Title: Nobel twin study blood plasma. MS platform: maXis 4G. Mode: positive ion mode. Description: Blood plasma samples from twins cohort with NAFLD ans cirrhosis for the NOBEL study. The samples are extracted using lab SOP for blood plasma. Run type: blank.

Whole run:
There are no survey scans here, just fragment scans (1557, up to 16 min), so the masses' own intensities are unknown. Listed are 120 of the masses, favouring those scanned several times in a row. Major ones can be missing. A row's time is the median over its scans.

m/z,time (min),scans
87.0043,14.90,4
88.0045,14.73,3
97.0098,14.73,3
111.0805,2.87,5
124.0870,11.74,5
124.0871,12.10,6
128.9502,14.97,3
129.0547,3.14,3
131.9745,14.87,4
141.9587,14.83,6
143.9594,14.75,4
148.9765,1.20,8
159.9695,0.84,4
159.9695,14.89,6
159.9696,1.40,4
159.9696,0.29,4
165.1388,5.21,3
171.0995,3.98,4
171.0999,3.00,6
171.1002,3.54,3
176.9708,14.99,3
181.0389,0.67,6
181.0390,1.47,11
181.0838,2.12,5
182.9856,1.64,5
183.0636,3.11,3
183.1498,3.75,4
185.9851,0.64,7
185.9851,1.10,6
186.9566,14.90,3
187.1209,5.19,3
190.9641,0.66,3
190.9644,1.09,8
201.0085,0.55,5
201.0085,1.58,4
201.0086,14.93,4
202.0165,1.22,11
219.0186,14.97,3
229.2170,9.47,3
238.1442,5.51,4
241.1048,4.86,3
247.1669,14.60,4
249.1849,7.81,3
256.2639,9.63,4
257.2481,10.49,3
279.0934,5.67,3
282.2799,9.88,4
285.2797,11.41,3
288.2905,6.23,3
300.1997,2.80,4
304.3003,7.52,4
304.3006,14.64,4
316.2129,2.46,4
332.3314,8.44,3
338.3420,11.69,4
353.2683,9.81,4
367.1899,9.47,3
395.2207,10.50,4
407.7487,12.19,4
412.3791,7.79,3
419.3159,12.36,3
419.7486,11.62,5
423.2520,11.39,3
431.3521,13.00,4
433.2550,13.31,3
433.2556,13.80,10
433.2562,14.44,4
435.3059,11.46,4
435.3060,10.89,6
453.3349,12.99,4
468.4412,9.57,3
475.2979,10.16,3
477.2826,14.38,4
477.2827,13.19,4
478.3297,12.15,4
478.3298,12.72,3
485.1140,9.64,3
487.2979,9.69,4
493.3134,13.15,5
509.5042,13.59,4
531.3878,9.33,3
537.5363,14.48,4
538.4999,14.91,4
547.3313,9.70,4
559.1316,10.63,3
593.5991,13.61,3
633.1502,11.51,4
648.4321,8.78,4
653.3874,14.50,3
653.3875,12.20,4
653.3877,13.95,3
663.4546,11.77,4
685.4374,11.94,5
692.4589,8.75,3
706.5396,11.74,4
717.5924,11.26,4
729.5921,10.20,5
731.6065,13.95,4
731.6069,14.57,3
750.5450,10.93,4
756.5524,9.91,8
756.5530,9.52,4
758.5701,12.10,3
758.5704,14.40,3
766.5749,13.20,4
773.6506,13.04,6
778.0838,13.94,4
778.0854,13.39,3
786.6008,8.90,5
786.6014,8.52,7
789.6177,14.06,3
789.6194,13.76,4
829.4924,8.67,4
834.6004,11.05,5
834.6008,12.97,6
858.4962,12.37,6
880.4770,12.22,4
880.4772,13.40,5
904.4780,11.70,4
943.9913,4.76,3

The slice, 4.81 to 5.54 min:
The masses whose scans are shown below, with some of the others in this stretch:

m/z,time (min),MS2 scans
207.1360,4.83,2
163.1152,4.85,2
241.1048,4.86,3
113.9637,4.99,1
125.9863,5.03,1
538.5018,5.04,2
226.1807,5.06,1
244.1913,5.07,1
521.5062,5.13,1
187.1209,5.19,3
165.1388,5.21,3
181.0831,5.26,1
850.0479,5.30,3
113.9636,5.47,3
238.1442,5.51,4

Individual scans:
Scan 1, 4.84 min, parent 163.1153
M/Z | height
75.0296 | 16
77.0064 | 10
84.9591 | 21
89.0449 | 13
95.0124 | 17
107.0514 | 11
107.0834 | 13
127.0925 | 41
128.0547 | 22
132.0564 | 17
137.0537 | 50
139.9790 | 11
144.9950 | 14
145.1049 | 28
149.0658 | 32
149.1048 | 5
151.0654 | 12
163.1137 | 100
Ion formula probably C8H19OS+. A better scan would help confirm this. Some main peaks are unassigned, so the spectrum may be mixed.

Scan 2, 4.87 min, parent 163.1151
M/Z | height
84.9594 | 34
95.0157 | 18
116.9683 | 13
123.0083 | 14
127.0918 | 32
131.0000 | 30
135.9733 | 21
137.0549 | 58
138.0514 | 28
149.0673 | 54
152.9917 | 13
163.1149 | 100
Ion formula probably C8H19OS+. A better scan would help confirm this. Some main peaks are unassigned, so the spectrum may be mixed.

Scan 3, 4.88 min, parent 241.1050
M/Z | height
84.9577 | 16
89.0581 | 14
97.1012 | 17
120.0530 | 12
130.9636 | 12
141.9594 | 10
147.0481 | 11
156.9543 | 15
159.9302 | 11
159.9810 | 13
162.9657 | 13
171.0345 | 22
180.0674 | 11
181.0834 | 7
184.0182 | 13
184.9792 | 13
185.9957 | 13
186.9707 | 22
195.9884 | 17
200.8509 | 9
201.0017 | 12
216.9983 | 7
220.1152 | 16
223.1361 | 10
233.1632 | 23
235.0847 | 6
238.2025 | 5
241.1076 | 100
Mass differences fit C2H4O2 to 181.0834.

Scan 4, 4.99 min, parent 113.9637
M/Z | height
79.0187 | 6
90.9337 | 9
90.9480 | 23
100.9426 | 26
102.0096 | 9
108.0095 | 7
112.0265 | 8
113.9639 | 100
Reads as inorganic or metal-containing ion.

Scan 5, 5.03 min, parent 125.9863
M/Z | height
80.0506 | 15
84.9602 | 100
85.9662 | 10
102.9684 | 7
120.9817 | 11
Reads as inorganic or metal-containing ion.

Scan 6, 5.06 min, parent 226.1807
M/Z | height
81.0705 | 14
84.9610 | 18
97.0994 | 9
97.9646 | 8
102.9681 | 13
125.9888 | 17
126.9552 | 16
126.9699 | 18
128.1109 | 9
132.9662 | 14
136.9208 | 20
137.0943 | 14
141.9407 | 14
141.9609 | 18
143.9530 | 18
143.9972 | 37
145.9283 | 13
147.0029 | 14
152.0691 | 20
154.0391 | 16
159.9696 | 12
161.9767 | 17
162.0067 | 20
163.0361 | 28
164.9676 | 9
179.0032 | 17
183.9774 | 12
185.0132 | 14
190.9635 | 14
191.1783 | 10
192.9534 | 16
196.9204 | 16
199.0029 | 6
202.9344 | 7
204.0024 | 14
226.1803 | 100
Ion formula C13H24NO2+; adduct and structure open. A better scan would help confirm this. Some main peaks are unassigned, so the spectrum may be mixed.

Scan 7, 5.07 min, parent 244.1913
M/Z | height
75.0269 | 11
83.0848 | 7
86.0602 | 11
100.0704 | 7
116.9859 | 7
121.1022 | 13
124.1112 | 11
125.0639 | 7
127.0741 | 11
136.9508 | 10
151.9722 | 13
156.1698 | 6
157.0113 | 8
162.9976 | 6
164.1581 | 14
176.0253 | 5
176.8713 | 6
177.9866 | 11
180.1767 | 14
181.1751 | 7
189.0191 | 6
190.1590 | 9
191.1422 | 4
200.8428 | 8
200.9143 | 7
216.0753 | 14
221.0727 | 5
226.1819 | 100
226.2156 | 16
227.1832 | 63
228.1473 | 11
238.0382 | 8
Ion formula probably C13H26NO3+.

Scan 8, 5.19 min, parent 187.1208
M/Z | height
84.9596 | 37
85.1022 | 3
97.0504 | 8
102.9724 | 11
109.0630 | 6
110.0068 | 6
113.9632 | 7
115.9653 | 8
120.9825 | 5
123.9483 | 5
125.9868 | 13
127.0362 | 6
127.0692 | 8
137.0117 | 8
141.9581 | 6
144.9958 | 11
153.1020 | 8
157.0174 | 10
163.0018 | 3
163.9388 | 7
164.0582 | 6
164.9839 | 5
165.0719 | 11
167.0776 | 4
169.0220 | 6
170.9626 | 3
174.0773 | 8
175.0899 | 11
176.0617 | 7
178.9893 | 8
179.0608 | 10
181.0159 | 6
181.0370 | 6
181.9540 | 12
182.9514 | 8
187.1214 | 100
Ion formula C10H16N2Na+; adduct and structure open. Another ion of the same compound would help confirm this. Some main peaks are unassigned, so the spectrum may be mixed.

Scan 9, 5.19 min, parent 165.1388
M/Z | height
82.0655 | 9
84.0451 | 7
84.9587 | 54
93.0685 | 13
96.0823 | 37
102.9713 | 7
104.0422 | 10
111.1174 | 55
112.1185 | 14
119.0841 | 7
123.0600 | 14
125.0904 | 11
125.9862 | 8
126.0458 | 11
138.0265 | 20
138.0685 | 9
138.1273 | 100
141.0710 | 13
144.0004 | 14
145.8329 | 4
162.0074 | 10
Ion formula C10H17N2+; adduct and structure open. A better scan would help confirm this. Some main peaks are unassigned, so the spectrum may be mixed.

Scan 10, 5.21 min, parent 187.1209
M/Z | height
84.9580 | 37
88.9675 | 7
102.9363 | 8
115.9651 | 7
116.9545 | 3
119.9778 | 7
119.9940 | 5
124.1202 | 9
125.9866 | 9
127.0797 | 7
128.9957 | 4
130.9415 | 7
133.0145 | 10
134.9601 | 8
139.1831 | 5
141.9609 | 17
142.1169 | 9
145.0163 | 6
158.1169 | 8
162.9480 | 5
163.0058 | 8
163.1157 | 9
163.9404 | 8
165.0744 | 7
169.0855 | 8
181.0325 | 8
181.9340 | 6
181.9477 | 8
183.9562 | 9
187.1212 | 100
Ion formula probably C10H16N2Na+. Another ion of the same compound would help confirm this.

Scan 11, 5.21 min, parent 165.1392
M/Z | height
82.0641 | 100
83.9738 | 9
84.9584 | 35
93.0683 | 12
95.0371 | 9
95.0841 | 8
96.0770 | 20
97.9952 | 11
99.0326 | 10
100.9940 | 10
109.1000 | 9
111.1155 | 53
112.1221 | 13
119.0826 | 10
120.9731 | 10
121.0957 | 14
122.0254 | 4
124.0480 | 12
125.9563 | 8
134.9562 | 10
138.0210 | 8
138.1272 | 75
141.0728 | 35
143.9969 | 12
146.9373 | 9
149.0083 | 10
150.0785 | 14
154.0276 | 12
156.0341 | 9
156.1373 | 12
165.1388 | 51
Ion formula probably C10H17N2+. A better scan would help confirm this.

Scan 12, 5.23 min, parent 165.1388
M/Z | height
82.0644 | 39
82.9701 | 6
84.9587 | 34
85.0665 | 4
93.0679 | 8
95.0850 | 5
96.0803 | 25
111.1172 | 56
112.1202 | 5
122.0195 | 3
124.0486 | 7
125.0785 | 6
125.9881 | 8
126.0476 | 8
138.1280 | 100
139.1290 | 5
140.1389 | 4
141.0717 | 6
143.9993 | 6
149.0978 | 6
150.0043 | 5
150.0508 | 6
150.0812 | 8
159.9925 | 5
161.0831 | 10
Ion C10H17N2+, likely [M+H]+ of C10H16N2; structure open. A better scan would help confirm this.
Annotated peaks: 82.0644 C5H8N+ (C5H9N lost) | 95.0850 C7H11+ (C3H6N2 lost) | 96.0803 C6H10N+ (C4H7N lost) | 111.1172 C8H15+ (C2H2N2 lost) | 138.1280 C9H16N+ (HCN lost)

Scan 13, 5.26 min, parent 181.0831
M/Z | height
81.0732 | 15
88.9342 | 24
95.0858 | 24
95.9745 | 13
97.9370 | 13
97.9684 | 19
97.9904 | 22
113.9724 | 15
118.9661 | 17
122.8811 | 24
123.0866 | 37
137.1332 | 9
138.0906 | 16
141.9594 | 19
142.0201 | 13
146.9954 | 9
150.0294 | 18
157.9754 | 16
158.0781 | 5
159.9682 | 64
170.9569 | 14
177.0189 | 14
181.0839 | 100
No confident match or formula.

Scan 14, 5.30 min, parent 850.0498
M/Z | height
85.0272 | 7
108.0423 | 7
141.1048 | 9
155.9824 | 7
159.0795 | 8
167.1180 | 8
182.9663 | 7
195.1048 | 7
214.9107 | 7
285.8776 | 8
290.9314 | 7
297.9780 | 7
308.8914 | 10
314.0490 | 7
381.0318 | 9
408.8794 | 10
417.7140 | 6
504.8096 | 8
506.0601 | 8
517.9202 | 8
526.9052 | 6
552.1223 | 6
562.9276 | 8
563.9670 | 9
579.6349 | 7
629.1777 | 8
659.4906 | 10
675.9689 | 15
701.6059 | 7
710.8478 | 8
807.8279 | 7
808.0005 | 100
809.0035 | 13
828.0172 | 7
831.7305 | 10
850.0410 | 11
Mass differences fit C3H6 to 808.0005.

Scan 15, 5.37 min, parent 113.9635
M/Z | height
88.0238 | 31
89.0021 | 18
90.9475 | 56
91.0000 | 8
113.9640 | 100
Reads as inorganic or metal-containing ion. A better scan would help confirm this.

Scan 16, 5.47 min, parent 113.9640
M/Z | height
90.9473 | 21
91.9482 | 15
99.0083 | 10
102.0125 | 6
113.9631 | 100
Reads as inorganic or metal-containing ion. A better scan would help confirm this.

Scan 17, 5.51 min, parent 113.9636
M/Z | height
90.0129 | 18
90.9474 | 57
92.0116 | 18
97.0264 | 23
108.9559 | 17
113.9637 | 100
Reads as inorganic or metal-containing ion. A better scan would help confirm this.

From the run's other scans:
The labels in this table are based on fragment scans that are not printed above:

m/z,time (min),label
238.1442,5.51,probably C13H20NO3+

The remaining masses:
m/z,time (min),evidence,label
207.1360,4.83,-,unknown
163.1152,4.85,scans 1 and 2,tentatively C8H19OS+ (the spectrum may be mixed)
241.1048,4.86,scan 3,unknown
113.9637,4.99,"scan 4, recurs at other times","probably an inorganic or metal-containing ion (perhaps background, or a peak's tail)"
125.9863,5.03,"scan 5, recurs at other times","probably an inorganic or metal-containing ion (perhaps background, or a peak's tail)"
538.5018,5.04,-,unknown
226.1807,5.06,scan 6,probably C13H24NO2+ (the spectrum may be mixed)
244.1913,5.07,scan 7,tentatively C13H26NO3+
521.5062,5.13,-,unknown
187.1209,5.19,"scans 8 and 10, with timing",probably [M+Na]+ of the molecule that gives 165.1388 (C10H16N2)
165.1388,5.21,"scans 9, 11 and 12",probably C10H16N2 [M+H]+
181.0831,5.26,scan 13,unknown
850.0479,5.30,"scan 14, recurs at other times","unknown (perhaps background, or a peak's tail)"
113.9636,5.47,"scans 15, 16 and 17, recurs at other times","probably an inorganic or metal-containing ion (perhaps background, or a peak's tail)"

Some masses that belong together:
- At 5.21 min, 2 masses probably come from one molecule, C10H16N2: 165.1388 [M+H]+ and 187.1209 [M+Na]+.